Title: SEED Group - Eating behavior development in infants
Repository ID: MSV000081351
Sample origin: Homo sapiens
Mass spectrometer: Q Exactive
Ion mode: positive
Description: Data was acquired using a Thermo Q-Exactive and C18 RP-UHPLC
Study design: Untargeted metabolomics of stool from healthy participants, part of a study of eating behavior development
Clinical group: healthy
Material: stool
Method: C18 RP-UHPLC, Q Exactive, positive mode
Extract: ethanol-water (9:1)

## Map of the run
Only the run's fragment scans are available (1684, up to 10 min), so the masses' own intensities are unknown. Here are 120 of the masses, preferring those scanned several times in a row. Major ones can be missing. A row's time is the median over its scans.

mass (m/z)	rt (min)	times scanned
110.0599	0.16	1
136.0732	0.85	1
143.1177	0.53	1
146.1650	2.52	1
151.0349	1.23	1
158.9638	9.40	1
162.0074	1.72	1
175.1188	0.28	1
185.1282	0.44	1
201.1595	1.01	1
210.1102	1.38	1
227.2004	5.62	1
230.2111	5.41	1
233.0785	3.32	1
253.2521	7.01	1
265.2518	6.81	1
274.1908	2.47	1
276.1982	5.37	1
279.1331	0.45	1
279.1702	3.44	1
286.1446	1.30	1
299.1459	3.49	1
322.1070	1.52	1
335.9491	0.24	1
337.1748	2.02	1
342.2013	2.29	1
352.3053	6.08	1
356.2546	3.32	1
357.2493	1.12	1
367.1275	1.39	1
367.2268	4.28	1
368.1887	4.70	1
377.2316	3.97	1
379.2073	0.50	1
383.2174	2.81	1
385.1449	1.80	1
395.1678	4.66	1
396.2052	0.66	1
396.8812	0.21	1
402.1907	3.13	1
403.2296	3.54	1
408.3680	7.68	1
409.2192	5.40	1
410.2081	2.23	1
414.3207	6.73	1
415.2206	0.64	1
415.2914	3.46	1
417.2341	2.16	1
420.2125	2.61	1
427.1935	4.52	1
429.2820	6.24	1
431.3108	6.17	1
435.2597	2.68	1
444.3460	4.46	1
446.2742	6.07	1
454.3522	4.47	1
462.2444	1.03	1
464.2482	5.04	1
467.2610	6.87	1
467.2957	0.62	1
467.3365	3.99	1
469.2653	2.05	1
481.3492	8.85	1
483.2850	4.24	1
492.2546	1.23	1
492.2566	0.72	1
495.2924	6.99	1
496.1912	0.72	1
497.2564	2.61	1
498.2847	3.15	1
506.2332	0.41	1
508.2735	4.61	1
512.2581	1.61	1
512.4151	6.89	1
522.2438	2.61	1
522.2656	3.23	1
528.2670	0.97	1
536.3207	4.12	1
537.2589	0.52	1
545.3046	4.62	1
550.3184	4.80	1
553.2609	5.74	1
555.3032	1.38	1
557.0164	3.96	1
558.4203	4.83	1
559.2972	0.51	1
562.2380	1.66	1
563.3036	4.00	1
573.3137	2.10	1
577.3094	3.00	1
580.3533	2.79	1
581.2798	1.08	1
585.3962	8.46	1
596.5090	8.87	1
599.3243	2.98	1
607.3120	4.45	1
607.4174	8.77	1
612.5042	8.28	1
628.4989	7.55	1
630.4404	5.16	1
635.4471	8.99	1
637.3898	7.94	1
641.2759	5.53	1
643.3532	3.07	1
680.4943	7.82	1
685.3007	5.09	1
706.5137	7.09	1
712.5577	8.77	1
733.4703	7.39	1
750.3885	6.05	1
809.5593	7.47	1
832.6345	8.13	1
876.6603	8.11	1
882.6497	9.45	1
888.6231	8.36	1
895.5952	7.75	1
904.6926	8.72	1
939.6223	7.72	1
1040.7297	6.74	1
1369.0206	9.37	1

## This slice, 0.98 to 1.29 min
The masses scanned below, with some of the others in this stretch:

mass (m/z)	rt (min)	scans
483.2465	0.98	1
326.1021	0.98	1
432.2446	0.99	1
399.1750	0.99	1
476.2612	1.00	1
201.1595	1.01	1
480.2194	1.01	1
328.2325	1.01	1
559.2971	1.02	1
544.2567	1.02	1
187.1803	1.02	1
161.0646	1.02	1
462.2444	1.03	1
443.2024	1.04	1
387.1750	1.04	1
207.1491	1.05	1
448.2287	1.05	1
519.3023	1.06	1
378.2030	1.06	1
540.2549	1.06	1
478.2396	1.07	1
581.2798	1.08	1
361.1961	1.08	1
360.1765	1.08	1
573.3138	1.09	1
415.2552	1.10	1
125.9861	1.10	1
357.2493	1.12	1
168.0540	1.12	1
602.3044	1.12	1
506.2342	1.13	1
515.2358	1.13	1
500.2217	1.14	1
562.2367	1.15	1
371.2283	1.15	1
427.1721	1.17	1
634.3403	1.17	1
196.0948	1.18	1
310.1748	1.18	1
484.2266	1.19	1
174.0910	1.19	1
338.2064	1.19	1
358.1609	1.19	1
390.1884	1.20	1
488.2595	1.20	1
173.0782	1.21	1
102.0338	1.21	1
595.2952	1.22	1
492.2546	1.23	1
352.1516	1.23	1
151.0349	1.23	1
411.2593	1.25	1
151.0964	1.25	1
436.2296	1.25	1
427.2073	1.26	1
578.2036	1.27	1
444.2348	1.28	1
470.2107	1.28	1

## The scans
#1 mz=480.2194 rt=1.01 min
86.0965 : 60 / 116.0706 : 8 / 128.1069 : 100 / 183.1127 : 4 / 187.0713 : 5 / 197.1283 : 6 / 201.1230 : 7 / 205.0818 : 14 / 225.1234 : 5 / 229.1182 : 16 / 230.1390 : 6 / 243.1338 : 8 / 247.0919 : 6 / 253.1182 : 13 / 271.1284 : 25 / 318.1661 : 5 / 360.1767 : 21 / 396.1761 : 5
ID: Ion C19H34N3O11+, likely [M+H]+ of C19H33N3O11; structure open. Estimated probability 0.77.
Peak formulas, by exact mass:
m/z 86.0965 C5H12N+
m/z 116.0706 C5H10NO2+
m/z 128.1069 C7H14NO+
m/z 183.1127 C9H15N2O2+
m/z 187.0713 C7H11N2O4+
m/z 197.1283 C10H17N2O2+
m/z 201.1230 C9H17N2O3+
m/z 205.0818 C7H13N2O5+
m/z 225.1234 C11H17N2O3+
m/z 229.1182 C10H17N2O4+
m/z 230.1390 C11H20NO4+
m/z 243.1338 C11H19N2O4+
m/z 247.0919 C9H15N2O6+
m/z 253.1182 C12H17N2O4+
m/z 271.1284 C12H19N2O5+
m/z 318.1661 C13H24N3O6+
m/z 360.1767 C15H26N3O7+
m/z 396.1761 C18H26N3O7+

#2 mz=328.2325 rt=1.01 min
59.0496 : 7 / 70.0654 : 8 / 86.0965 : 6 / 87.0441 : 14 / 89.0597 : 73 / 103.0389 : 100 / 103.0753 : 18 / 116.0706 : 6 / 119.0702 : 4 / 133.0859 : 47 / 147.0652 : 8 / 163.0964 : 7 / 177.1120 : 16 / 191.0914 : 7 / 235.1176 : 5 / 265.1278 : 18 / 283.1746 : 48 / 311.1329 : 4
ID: Ion C14H34NO7+, likely [M+NH4]+ of C14H30O7; structure open. Estimated probability 0.87. Class: Organooxygen compounds.
Ranked candidates for C14H30O7 [M+NH4]+:
CCOCCOCCOCCOCCOCCOCCO 0.38
CCC(O)COCCOCCOCCOCCOCCO 0.04
other 0.58
Peak formulas, by exact mass:
m/z 59.0496 C3H7O+
m/z 87.0441 C4H7O2+
m/z 89.0597 C4H9O2+
m/z 103.0389 C4H7O3+
m/z 103.0753 C5H11O2+
m/z 147.0652 C6H11O4+
m/z 163.0964 C7H15O4+
m/z 177.1120 C8H17O4+
m/z 283.1746 C12H27O7+ loss of C2H7N

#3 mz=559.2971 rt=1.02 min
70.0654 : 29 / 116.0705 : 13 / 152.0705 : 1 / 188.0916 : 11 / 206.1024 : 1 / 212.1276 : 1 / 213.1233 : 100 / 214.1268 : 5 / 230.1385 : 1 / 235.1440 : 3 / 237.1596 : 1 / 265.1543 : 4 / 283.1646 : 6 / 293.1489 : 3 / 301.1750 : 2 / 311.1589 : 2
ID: Fragments with one fitting formula: 116.0705 C5H10NO2+, 70.0654 C4H8N+. Candidate ion formulas, none certain: C25H43N4O10+, score 0.25. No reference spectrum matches.

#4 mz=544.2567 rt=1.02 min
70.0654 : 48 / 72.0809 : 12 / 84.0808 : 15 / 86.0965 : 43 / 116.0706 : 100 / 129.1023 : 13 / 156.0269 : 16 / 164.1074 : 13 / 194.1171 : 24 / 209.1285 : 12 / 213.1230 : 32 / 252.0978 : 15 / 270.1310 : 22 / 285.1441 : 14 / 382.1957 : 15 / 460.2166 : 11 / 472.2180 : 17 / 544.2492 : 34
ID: Fragments with one fitting formula: 164.1074 C10H14NO+, 129.1023 C6H13N2O+, 116.0706 C5H10NO2+, 86.0965 C5H12N+, 84.0808 C5H10N+, 72.0809 C4H10N+, 70.0654 C4H8N+. Formula: undetermined. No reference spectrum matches.

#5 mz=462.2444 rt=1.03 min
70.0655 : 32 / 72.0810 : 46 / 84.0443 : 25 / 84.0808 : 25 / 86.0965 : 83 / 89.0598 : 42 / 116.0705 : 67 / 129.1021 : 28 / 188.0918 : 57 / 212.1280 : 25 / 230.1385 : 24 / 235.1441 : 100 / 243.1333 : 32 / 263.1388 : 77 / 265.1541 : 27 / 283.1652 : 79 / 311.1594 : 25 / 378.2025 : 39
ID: Ion C20H36N3O9+, likely [M+H]+ of C20H35N3O9; structure open. Estimated probability 0.82.
Ranked candidates for C20H35N3O9 [M+H]+:
CC(C)CC(NC(=O)C(C)NCC(=O)C(O)C(O)C(O)CO)C(=O)N1CCCC1C(=O)O (in silico) 0.07
CCC(C)C(NC(=O)C(C)NCC(=O)C(O)C(O)C(O)CO)C(=O)N1CCCC1C(=O)O (in silico) 0.05
other 0.88
Peak formulas, by exact mass:
m/z 70.0655 C4H8N+
m/z 72.0810 C4H10N+
m/z 84.0443 C4H6NO+
m/z 84.0808 C5H10N+
m/z 86.0965 C5H12N+
m/z 89.0598 C4H9O2+
m/z 116.0705 C5H10NO2+
m/z 129.1021 C6H13N2O+
m/z 188.0918 C8H14NO4+
m/z 212.1280 C11H18NO3+
m/z 230.1385 C11H20NO4+
m/z 235.1441 C13H19N2O2+
m/z 243.1333 C11H19N2O4+
m/z 265.1541 C14H21N2O3+
m/z 283.1652 C14H23N2O4+
m/z 311.1594 C15H23N2O5+
m/z 378.2025 C19H28N3O5+

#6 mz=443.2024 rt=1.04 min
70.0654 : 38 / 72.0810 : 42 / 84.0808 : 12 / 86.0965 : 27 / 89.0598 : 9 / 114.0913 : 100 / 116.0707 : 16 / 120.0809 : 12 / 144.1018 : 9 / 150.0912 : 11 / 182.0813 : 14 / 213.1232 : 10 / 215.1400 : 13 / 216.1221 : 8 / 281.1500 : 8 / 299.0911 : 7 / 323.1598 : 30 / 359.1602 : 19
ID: Best ion formula, uncertain: C20H31N2O9+. This ion alone may not settle the call. Estimated probability 0.75.
Peak formulas, by exact mass:
m/z 70.0654 C4H8N+
m/z 72.0810 C4H10N+
m/z 84.0808 C5H10N+
m/z 86.0965 C5H12N+
m/z 89.0598 C4H9O2+
m/z 114.0913 C6H12NO+
m/z 116.0707 C5H10NO2+
m/z 120.0809 C8H10N+
m/z 144.1018 C7H14NO2+
m/z 150.0912 C9H12NO+
m/z 182.0813 C9H12NO3+
m/z 213.1232 C10H17N2O3+
m/z 215.1400 C10H19N2O3+
m/z 216.1221 C10H18NO4+
m/z 281.1500 C14H21N2O4+
m/z 299.0911 C17H15O5+
m/z 323.1598 C16H23N2O5+
m/z 359.1602 C19H23N2O5+

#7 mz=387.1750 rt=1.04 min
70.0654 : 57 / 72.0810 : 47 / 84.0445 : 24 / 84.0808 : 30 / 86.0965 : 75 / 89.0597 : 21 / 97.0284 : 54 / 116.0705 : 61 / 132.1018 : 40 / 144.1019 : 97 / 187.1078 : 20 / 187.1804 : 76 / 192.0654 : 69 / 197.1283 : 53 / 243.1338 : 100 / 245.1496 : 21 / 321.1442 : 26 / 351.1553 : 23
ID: Precursor loses 2 H2O to 351.1553. Fragments with one fitting formula: 144.1019 C7H14NO2+, 132.1018 C6H14NO2+, 116.0705 C5H10NO2+, 97.0284 C5H5O2+, 89.0597 C4H9O2+, 86.0965 C5H12N+, 84.0808 C5H10N+, 84.0445 C4H6NO+, 72.0810 C4H10N+, 70.0654 C4H8N+. Candidate ion formulas, none certain: C17H27N2O8+, score 0.34. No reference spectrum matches.

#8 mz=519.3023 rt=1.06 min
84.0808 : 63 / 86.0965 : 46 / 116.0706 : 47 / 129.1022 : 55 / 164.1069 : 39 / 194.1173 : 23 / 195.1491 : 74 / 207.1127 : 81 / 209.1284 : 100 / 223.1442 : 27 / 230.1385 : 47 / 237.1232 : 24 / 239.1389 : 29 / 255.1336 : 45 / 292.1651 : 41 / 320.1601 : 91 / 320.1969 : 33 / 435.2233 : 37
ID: Ion C23H43N4O9+, likely [M+H]+ of C23H42N4O9; structure open. A better scan would help confirm this. Estimated probability 0.72.
Peak formulas, by exact mass:
m/z 84.0808 C5H10N+
m/z 86.0965 C5H12N+
m/z 116.0706 C5H10NO2+
m/z 129.1022 C6H13N2O+
m/z 164.1069 C10H14NO+
m/z 194.1173 C11H16NO2+
m/z 195.1491 C11H19N2O+
m/z 207.1127 C11H15N2O2+
m/z 209.1284 C11H17N2O2+
m/z 223.1442 C12H19N2O2+
m/z 230.1385 C11H20NO4+
m/z 237.1232 C12H17N2O3+
m/z 239.1389 C12H19N2O3+
m/z 255.1336 C12H19N2O4+
m/z 320.1969 C19H28O4+•
m/z 435.2233 C21H31N4O6+

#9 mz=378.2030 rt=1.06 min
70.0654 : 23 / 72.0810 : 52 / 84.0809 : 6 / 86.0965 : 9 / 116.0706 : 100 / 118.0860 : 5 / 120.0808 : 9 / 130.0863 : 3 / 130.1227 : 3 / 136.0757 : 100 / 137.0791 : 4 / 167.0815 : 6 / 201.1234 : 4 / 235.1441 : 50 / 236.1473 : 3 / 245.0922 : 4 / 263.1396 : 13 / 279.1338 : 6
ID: Ion C19H28N3O5+, likely [M+H]+ of C19H27N3O5; structure open. Estimated probability 0.97.
Ranked candidates for C19H27N3O5 [M+H]+:
Val-Tyr-Pro, CC(C)C(N)C(=O)NC(Cc1ccc(O)cc1)C(=O)N1CCCC1C(=O)O 0.27
Tyr-Val-Pro, CC(C)C(NC(=O)C(N)Cc1ccc(O)cc1)C(=O)N1CCCC1C(=O)O 0.20
other 0.53
Peak formulas, by exact mass:
m/z 70.0654 C4H8N+
m/z 72.0810 C4H10N+
m/z 84.0809 C5H10N+
m/z 86.0965 C5H12N+
m/z 116.0706 C5H10NO2+
m/z 118.0860 C5H12NO2+
m/z 120.0808 C8H10N+
m/z 136.0757 C8H10NO+
m/z 167.0815 C8H11N2O2+
m/z 201.1234 C9H17N2O3+
m/z 235.1441 C13H19N2O2+
m/z 263.1396 C14H19N2O3+
m/z 279.1338 C14H19N2O4+ loss of C5H9NO

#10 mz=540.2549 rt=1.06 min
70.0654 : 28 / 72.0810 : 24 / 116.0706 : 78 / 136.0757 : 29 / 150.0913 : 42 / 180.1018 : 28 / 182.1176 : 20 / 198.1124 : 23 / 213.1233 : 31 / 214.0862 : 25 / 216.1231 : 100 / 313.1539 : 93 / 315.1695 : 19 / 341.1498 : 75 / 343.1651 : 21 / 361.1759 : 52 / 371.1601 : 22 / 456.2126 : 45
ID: Ion C25H38N3O10+, likely [M+H]+ of C25H37N3O10; structure open. Estimated probability 0.90. Class: Carboxylic acids and derivatives.
Ranked candidates for C25H37N3O10 [M+H]+:
CC(C)C(NCC(=O)C(O)C(O)C(O)CO)C(=O)NC(Cc1ccc(O)cc1)C(=O)N1CCCC1C(=O)O (in silico) 0.11
CC(C)C(NC(=O)C(Cc1ccc(O)cc1)NCC(=O)C(O)C(O)C(O)CO)C(=O)N1CCCC1C(=O)O (in silico) 0.06
other 0.83
Peak formulas, by exact mass:
m/z 70.0654 C4H8N+
m/z 72.0810 C4H10N+
m/z 116.0706 C5H10NO2+
m/z 136.0757 C8H10NO+
m/z 150.0913 C9H12NO+
m/z 180.1018 C10H14NO2+
m/z 182.1176 C10H16NO2+
m/z 198.1124 C10H16NO3+
m/z 213.1233 C10H17N2O3+
m/z 214.0862 C13H12NO2+
m/z 216.1231 C10H18NO4+
m/z 313.1539 C18H21N2O3+
m/z 315.1695 C18H23N2O3+
m/z 343.1651 C19H23N2O4+
m/z 361.1759 C19H25N2O5+
m/z 456.2126 C24H30N3O6+

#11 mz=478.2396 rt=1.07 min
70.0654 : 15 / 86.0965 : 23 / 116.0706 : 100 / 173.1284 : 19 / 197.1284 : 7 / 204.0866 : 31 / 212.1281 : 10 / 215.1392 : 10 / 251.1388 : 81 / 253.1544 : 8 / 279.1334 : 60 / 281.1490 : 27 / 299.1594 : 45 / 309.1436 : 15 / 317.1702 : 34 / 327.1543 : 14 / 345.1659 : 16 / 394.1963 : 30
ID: Ion C20H36N3O10+, likely [M+H]+ of C20H35N3O10; structure open. Estimated probability 0.81.
Ranked candidates for C20H35N3O10 [M+H]+:
CC(C)CC(NC(=O)C(CO)NCC(=O)C(O)C(O)C(O)CO)C(=O)N1CCCC1C(=O)O (in silico) 0.07
CCC(C)C(NC(=O)C(CO)NCC(=O)C(O)C(O)C(O)CO)C(=O)N1CCCC1C(=O)O (in silico) 0.03
other 0.90
Peak formulas, by exact mass:
m/z 70.0654 C4H8N+
m/z 86.0965 C5H12N+
m/z 116.0706 C5H10NO2+
m/z 173.1284 C8H17N2O2+
m/z 197.1284 C10H17N2O2+
m/z 204.0866 C8H14NO5+
m/z 212.1281 C11H18NO3+
m/z 215.1392 C10H19N2O3+
m/z 251.1388 C13H19N2O3+
m/z 253.1544 C13H21N2O3+
m/z 281.1490 C14H21N2O4+
m/z 299.1594 C14H23N2O5+
m/z 317.1702 C14H25N2O6+
m/z 327.1543 C15H23N2O6+
m/z 345.1659 C15H25N2O7+
m/z 394.1963 C19H28N3O6+

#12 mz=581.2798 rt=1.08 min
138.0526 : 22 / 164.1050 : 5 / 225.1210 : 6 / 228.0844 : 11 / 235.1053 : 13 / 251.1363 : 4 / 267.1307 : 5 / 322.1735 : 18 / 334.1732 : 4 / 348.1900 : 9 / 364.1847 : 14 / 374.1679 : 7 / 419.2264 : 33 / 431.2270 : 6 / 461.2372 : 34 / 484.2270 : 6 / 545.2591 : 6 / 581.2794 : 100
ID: Ion C25H42N4NaO10+, likely [M+Na]+ of C25H42N4O10; structure open. Estimated probability 0.78.
Peak formulas, by exact mass:
m/z 138.0526 C5H9NNaO2+
m/z 164.1050 C8H15NNaO+
m/z 225.1210 C9H18N2NaO3+
m/z 228.0844 C8H15NNaO5+
m/z 235.1053 C10H16N2NaO3+
m/z 251.1363 C11H20N2NaO3+
m/z 322.1735 C14H25N3NaO4+
m/z 334.1732 C15H25N3NaO4+
m/z 374.1679 C17H25N3NaO5+
m/z 419.2264 C19H32N4NaO5+
m/z 581.2794 C25H42N4NaO10+ precursor

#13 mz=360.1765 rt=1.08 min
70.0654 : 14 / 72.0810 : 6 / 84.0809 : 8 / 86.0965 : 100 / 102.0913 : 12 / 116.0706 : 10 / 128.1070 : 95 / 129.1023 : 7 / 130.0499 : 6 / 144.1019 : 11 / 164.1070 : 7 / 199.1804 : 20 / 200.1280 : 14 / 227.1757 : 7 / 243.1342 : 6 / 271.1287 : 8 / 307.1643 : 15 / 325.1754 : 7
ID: Candidate ion formulas, none certain: C15H26N3O7+, score 0.51. If right, neutral C15H25N3O7, [M+H]+. Assuming C15H26N3O7+: assigned product ions: 271.1287 C12H19N2O5+, 243.1342 C11H19N2O4+, 227.1757 C12H23N2O2+, 200.1280 C10H18NO3+, 199.1804 C11H23N2O+, 164.1070 C10H14NO+, 144.1019 C7H14NO2+, 130.0499 C5H8NO3+, 129.1023 C6H13N2O+, 128.1070 C7H14NO+, 116.0706 C5H10NO2+, 102.0913 C5H12NO+, 86.0965 C5H12N+, 84.0809 C5H10N+, 72.0810 C4H10N+, 70.0654 C4H8N+. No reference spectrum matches.

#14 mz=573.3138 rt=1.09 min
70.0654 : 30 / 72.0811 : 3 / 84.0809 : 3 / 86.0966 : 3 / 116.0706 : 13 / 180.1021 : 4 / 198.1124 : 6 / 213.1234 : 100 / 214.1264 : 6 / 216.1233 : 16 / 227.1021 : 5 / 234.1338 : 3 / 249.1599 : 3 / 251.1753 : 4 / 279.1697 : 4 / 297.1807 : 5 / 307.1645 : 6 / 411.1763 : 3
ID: Ion C26H45N4O10+, likely [M+H]+ of C26H44N4O10; structure open. Estimated probability 0.85.
Peak formulas, by exact mass:
m/z 70.0654 C4H8N+
m/z 116.0706 C5H10NO2+
m/z 180.1021 C10H14NO2+
m/z 198.1124 C10H16NO3+
m/z 213.1234 C10H17N2O3+
m/z 216.1233 C10H18NO4+
m/z 227.1021 C10H15N2O4+
m/z 279.1697 C15H23N2O3+
m/z 297.1807 C15H25N2O4+
m/z 307.1645 C16H23N2O4+

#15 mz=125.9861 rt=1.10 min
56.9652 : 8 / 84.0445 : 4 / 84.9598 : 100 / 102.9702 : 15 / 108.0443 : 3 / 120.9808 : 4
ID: Reads as calcium adduct ion (CaC3H4NO2+). Estimated probability 0.65.

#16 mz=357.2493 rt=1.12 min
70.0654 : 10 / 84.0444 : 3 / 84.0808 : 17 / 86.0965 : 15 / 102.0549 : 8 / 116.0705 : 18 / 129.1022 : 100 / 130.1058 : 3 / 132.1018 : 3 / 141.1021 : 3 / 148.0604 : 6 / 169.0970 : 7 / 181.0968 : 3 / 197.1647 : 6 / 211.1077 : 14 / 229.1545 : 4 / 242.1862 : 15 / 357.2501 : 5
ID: [M+H]+ of C17H32N4O4; a weak lead is Lys-Leu-Pro, CC(C)CC(NC(=O)C(N)CCCCN)C(=O)N1CCCC1C(=O)O or something close to it. Estimated probability 0.51. Class: Carboxylic acids and derivatives.
Ranked candidates for C17H32N4O4 [M+H]+:
Lys-Leu-Pro, CC(C)CC(NC(=O)C(N)CCCCN)C(=O)N1CCCC1C(=O)O 0.11
Lys-Ile-Pro, CCC(C)C(NC(=O)C(N)CCCCN)C(=O)N1CCCC1C(=O)O 0.11
other 0.78
Peak formulas, by exact mass:
m/z 70.0654 C4H8N+
m/z 84.0808 C5H10N+
m/z 86.0965 C5H12N+
m/z 102.0549 C4H8NO2+
m/z 116.0705 C5H10NO2+
m/z 129.1022 C6H13N2O+
m/z 148.0604 C5H10NO4+
m/z 169.0970 C8H13N2O2+
m/z 197.1647 C11H21N2O+
m/z 211.1077 C10H15N2O3+
m/z 242.1862 C12H24N3O2+
m/z 357.2501 C17H33N4O4+ precursor

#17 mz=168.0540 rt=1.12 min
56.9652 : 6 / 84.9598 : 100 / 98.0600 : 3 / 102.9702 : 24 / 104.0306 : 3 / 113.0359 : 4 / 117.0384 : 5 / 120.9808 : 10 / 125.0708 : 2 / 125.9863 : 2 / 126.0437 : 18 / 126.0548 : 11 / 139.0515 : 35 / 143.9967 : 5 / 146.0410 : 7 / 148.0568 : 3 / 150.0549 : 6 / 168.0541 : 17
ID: Likely metal adduct ion. Estimated probability 0.57.

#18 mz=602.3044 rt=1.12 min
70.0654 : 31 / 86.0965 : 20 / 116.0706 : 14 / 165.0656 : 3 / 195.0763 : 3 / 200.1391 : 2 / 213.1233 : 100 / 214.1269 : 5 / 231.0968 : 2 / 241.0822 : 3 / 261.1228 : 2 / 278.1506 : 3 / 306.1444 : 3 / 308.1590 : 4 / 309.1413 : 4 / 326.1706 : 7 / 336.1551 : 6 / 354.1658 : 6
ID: Fragments with one fitting formula: 116.0706 C5H10NO2+, 86.0965 C5H12N+, 70.0654 C4H8N+. Formula: undetermined. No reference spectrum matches.

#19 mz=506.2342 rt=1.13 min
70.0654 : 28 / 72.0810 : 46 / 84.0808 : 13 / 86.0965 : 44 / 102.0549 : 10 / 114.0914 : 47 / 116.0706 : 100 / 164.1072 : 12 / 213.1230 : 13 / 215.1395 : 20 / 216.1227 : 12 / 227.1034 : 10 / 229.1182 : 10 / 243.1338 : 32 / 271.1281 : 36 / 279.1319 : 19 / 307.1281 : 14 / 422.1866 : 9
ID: Ion C21H36N3O11+, likely [M+H]+ of C21H35N3O11; structure open. A better scan would help confirm this. Estimated probability 0.71.
Peak formulas, by exact mass:
m/z 70.0654 C4H8N+
m/z 72.0810 C4H10N+
m/z 84.0808 C5H10N+
m/z 86.0965 C5H12N+
m/z 102.0549 C4H8NO2+
m/z 114.0914 C6H12NO+
m/z 116.0706 C5H10NO2+
m/z 164.1072 C10H14NO+
m/z 213.1230 C10H17N2O3+
m/z 215.1395 C10H19N2O3+
m/z 216.1227 C10H18NO4+
m/z 227.1034 C10H15N2O4+
m/z 229.1182 C10H17N2O4+
m/z 243.1338 C11H19N2O4+
m/z 271.1281 C12H19N2O5+

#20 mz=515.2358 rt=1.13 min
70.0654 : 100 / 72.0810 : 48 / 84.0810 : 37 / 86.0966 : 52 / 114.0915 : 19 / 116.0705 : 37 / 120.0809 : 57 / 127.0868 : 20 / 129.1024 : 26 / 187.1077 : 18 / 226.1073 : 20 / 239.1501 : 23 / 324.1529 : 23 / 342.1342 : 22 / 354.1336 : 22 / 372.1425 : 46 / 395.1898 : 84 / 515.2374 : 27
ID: Fragments with one fitting formula: 129.1024 C6H13N2O+, 127.0868 C6H11N2O+, 120.0809 C8H10N+, 116.0705 C5H10NO2+, 114.0915 C6H12NO+, 86.0966 C5H12N+, 84.0810 C5H10N+, 72.0810 C4H10N+, 70.0654 C4H8N+. Formula: undetermined. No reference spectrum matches.

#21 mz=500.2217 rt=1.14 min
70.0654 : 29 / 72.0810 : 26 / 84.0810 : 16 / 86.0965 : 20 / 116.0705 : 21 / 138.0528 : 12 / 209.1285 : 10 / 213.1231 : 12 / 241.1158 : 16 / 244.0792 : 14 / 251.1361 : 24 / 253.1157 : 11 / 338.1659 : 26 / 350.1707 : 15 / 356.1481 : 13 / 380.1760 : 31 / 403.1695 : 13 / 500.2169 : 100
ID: Elutes with scan 11, and the two masses fit one molecule, C20H35N3O10, as [M+H]+ there and [M+Na]+ here. From this scan alone: Fragments with one fitting formula: 116.0705 C5H10NO2+, 86.0965 C5H12N+, 84.0810 C5H10N+, 72.0810 C4H10N+, 70.0654 C4H8N+. Formula: undetermined. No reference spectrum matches.

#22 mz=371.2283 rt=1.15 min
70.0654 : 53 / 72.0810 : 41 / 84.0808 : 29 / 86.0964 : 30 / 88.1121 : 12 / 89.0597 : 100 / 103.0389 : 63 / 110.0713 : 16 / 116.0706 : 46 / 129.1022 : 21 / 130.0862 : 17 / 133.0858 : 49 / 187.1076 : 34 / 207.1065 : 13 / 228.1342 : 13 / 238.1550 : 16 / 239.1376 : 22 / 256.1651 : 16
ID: Fragments with one fitting formula: 130.0862 C6H12NO2+, 129.1022 C6H13N2O+, 116.0706 C5H10NO2+, 103.0389 C4H7O3+, 89.0597 C4H9O2+, 88.1121 C5H14N+, 86.0964 C5H12N+, 84.0808 C5H10N+, 72.0810 C4H10N+, 70.0654 C4H8N+. Candidate ion formulas, none certain: C17H31N4O5+, score 0.38. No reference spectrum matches.

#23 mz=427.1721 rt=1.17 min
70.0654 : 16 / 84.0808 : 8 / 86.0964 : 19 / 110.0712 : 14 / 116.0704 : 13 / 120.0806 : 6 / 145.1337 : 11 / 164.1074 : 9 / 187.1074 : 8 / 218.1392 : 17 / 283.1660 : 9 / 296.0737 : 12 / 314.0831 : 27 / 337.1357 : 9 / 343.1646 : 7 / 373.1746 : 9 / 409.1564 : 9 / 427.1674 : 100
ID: Fragments with one fitting formula: 164.1074 C10H14NO+, 145.1337 C7H17N2O+, 120.0806 C8H10N+, 116.0704 C5H10NO2+, 110.0712 C5H8N3+, 86.0964 C5H12N+, 84.0808 C5H10N+, 70.0654 C4H8N+. Formula: undetermined. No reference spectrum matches.

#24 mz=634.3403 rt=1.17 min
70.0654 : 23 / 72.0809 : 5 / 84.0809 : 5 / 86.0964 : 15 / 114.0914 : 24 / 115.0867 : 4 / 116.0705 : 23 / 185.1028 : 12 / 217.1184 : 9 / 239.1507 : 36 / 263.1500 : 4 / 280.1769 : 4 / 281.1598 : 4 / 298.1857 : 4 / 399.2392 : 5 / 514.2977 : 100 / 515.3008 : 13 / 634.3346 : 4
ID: Fragments with one fitting formula: 116.0705 C5H10NO2+, 114.0914 C6H12NO+, 86.0964 C5H12N+, 72.0809 C4H10N+, 70.0654 C4H8N+. Formula: undetermined. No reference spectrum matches.

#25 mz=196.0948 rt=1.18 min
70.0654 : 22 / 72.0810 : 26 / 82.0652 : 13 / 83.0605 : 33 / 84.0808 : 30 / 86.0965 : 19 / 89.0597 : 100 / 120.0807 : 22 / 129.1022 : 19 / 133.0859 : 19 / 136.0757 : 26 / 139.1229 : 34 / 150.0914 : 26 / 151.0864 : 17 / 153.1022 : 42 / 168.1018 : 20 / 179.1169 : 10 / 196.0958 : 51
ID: Best ion formula, uncertain: C8H15NNaO3+. The call may need more than this one scan. Estimated probability 0.55.
Ranked candidates for C8H15NO3 [M+Na]+:
N-acetyl-l-leucine, CC(=O)NC(CC(C)C)C(=O)O 0.17
N-Acetyl-allo-isoleucine, CCC(C)C(NC(C)=O)C(=O)O 0.06
other 0.77
Peak formulas, by exact mass:
m/z 70.0654 C4H8N+
m/z 72.0810 C4H10N+
m/z 82.0652 C5H8N+
m/z 84.0808 C5H10N+
m/z 86.0965 C5H12N+
m/z 89.0597 C4H9O2+
m/z 120.0807 C8H10N+
m/z 136.0757 C8H10NO+
m/z 196.0958 C8H15NNaO3+ precursor

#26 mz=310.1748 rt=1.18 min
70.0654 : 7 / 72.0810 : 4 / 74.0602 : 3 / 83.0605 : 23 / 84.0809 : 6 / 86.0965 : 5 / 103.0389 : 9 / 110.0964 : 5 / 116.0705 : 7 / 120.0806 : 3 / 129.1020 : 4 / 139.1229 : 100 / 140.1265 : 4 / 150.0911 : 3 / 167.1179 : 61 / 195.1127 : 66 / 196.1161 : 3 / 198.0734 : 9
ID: Best ion formula, uncertain: C15H24N3O4+. The call may need more than this one scan. Estimated probability 0.75.
Ranked candidates for C15H23N3O4 [M+H]+:
Pro-Pro-Pro, O=C(O)C1CCCN1C(=O)C1CCCN1C(=O)C1CCCN1 0.41
other 0.59
Peak formulas, by exact mass:
m/z 70.0654 C4H8N+
m/z 72.0810 C4H10N+
m/z 83.0605 C4H7N2+
m/z 84.0809 C5H10N+
m/z 86.0965 C5H12N+
m/z 103.0389 C4H7O3+
m/z 110.0964 C7H12N+
m/z 116.0705 C5H10NO2+
m/z 139.1229 C8H15N2+
m/z 167.1179 C9H15N2O+
m/z 195.1127 C10H15N2O2+

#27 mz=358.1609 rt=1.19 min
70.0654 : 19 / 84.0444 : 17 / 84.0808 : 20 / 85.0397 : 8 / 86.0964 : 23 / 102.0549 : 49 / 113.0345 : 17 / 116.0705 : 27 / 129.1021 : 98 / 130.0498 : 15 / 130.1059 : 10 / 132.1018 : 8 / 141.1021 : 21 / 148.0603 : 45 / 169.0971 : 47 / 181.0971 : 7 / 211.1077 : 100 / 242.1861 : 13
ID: Best ion formula, uncertain: C15H24N3O7+. This ion alone may not settle the call. Estimated probability 0.54.
Peak formulas, by exact mass:
m/z 70.0654 C4H8N+
m/z 84.0444 C4H6NO+
m/z 84.0808 C5H10N+
m/z 85.0397 C3H5N2O+
m/z 86.0964 C5H12N+
m/z 102.0549 C4H8NO2+
m/z 113.0345 C4H5N2O2+
m/z 116.0705 C5H10NO2+
m/z 129.1021 C6H13N2O+
m/z 130.0498 C5H8NO3+
m/z 132.1018 C6H14NO2+
m/z 141.1021 C7H13N2O+
m/z 148.0603 C5H10NO4+
m/z 169.0971 C8H13N2O2+
m/z 181.0971 C9H13N2O2+
m/z 211.1077 C10H15N2O3+
m/z 242.1861 C12H24N3O2+

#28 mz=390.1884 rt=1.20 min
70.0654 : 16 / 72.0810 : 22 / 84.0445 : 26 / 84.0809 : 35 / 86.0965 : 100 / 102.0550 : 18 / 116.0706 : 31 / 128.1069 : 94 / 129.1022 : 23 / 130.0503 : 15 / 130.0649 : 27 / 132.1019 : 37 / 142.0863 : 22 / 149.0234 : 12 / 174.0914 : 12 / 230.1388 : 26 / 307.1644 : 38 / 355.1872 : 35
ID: Ion C16H28N3O8+, likely [M+H]+ of C16H27N3O8; structure open. A better scan would help confirm this. Estimated probability 0.79.
Ranked candidates for C16H27N3O8 [M+H]+:
Glu-Glu-Leu, CC(C)CC(NC(=O)C(CCC(=O)O)NC(=O)C(N)CCC(=O)O)C(=O)O 0.25
Glu-Glu-Ile, CCC(C)C(NC(=O)C(CCC(=O)O)NC(=O)C(N)CCC(=O)O)C(=O)O 0.07
other 0.68
Peak formulas, by exact mass:
m/z 70.0654 C4H8N+
m/z 72.0810 C4H10N+
m/z 84.0445 C4H6NO+
m/z 84.0809 C5H10N+
m/z 86.0965 C5H12N+
m/z 102.0550 C4H8NO2+
m/z 116.0706 C5H10NO2+
m/z 128.1069 C7H14NO+
m/z 129.1022 C6H13N2O+
m/z 130.0503 C5H8NO3+
m/z 130.0649 C9H8N+
m/z 132.1019 C6H14NO2+
m/z 142.0863 C7H12NO2+
m/z 149.0234 C8H5O3+
m/z 174.0914 C11H12NO+
m/z 230.1388 C11H20NO4+

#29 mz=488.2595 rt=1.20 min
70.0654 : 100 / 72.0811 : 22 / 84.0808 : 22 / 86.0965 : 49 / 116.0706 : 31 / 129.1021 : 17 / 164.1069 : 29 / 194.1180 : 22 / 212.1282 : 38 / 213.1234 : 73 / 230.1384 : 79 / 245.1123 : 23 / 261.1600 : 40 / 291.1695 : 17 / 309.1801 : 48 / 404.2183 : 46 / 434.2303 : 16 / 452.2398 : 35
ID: Ion C22H38N3O9+, likely [M+H]+ of C22H37N3O9; structure open. Estimated probability 0.97.
Ranked candidates for C22H37N3O9 [M+H]+:
CC(C)CC(NCC(=O)C(O)C(O)C(O)CO)C(=O)N1CCCC1C(=O)N1CCCC1C(=O)O (in silico) 0.12
CCC(C)C(NCC(=O)C(O)C(O)C(O)CO)C(=O)N1CCCC1C(=O)N1CCCC1C(=O)O (in silico) 0.04
other 0.84
Peak formulas, by exact mass:
m/z 70.0654 C4H8N+
m/z 72.0811 C4H10N+
m/z 84.0808 C5H10N+
m/z 86.0965 C5H12N+
m/z 116.0706 C5H10NO2+
m/z 129.1021 C6H13N2O+
m/z 164.1069 C10H14NO+
m/z 194.1180 C11H16NO2+
m/z 212.1282 C11H18NO3+
m/z 213.1234 C10H17N2O3+
m/z 230.1384 C11H20NO4+
m/z 245.1123 C10H17N2O5+
m/z 261.1600 C15H21N2O2+
m/z 291.1695 C16H23N2O3+
m/z 309.1801 C16H25N2O4+
m/z 404.2183 C21H30N3O5+
m/z 434.2303 C22H32N3O6+ loss of 3 H2O
m/z 452.2398 C22H34N3O7+ loss of 2 H2O

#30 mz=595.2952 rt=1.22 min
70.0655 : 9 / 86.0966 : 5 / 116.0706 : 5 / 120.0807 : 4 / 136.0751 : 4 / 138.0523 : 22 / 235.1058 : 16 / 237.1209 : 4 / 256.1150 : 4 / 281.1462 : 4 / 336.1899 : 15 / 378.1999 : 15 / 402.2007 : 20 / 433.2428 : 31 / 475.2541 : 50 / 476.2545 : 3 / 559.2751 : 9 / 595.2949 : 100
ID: Ion C26H44N4NaO10+, likely [M+Na]+ of C26H44N4O10; structure open. Estimated probability 0.96.
Peak formulas, by exact mass:
m/z 70.0655 C4H8N+
m/z 86.0966 C5H12N+
m/z 116.0706 C5H10NO2+
m/z 120.0807 C8H10N+
m/z 136.0751 C8H10NO+
m/z 138.0523 C5H9NNaO2+
m/z 235.1058 C10H16N2NaO3+
m/z 237.1209 C10H18N2NaO3+
m/z 378.1999 C17H29N3NaO5+
m/z 402.2007 C19H29N3NaO5+
m/z 595.2949 C26H44N4NaO10+ precursor

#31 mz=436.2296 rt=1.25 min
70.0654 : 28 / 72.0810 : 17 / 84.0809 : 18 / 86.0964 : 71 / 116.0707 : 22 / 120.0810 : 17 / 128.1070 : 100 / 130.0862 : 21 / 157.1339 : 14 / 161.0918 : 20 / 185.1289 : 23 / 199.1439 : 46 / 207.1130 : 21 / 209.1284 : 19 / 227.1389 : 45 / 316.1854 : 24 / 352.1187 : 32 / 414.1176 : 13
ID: Fragments with one fitting formula: 161.0918 C6H13N2O3+, 157.1339 C8H17N2O+, 130.0862 C6H12NO2+, 128.1070 C7H14NO+, 120.0810 C8H10N+, 116.0707 C5H10NO2+, 86.0964 C5H12N+, 84.0809 C5H10N+, 72.0810 C4H10N+, 70.0654 C4H8N+. Formula: undetermined. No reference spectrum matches.

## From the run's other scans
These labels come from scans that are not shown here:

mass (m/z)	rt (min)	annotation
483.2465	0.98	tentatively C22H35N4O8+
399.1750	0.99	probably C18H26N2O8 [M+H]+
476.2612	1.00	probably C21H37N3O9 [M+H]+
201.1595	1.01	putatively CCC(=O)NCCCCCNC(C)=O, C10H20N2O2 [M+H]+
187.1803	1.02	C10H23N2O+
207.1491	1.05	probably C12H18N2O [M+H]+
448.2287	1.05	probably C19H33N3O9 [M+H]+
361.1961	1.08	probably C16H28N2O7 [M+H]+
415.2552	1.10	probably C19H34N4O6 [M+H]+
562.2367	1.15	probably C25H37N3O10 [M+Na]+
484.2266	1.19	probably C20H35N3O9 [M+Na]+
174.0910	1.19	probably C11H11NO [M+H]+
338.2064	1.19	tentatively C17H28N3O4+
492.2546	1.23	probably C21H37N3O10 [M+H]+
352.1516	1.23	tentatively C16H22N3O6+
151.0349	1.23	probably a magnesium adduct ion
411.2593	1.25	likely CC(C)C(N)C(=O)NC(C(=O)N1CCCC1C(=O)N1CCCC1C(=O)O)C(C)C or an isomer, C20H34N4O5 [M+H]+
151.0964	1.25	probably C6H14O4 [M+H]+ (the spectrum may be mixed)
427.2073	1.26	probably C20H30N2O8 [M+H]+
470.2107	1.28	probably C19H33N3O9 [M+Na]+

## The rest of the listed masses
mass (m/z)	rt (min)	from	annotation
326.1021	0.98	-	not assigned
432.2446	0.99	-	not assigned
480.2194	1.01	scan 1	probably C19H33N3O11 [M+H]+
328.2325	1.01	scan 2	probably C14H30O7 [M+NH4]+
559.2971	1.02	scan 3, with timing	probably [M+H]+ of the molecule that gives 581.2798 (C25H42N4O10)
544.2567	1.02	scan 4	not assigned
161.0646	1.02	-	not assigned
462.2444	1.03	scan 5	probably C20H35N3O9 [M+H]+
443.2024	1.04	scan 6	tentatively C20H31N2O9+
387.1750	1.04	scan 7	not assigned
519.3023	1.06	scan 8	probably C23H42N4O9 [M+H]+
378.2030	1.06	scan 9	probably C19H27N3O5 [M+H]+
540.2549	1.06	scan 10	probably C25H37N3O10 [M+H]+
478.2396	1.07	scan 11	probably C20H35N3O10 [M+H]+
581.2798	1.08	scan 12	probably C25H42N4O10 [M+Na]+
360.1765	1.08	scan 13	not assigned
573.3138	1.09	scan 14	probably C26H44N4O10 [M+H]+
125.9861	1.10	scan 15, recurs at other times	probably a calcium adduct ion (perhaps background, or a peak's tail)
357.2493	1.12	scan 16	tentatively Lys-Leu-Pro or an isomer, C17H32N4O4 [M+H]+
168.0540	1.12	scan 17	probably a metal adduct ion
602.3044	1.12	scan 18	not assigned
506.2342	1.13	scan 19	probably C21H35N3O11 [M+H]+
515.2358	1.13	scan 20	not assigned
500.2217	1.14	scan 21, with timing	probably [M+Na]+ of the molecule that gives 478.2396 (C20H35N3O10)
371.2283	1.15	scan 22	not assigned
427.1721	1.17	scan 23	not assigned
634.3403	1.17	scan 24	not assigned
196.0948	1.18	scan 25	tentatively C8H15NNaO3+
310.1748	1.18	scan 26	tentatively C15H24N3O4+
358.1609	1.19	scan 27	tentatively C15H24N3O7+
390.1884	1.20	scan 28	probably C16H27N3O8 [M+H]+
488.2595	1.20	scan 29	probably C22H37N3O9 [M+H]+
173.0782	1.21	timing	probably [M+Na]+ of the molecule that gives 151.0964 (C6H14O4)
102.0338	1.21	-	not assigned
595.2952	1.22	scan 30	probably C26H44N4O10 [M+Na]+
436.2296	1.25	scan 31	not assigned
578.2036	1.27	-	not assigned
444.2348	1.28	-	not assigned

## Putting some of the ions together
- At 1.07 min, 2 masses probably come from one molecule, C20H35N3O10: 478.2396 [M+H]+ and 500.2217 [M+Na]+.
- At 1.08 min, 2 masses probably come from one molecule, C25H42N4O10: 581.2798 [M+Na]+ and 559.2971 [M+H]+.
- At 1.25 min, 2 masses probably come from one molecule, C6H14O4: 151.0964 [M+H]+ and 173.0782 [M+Na]+.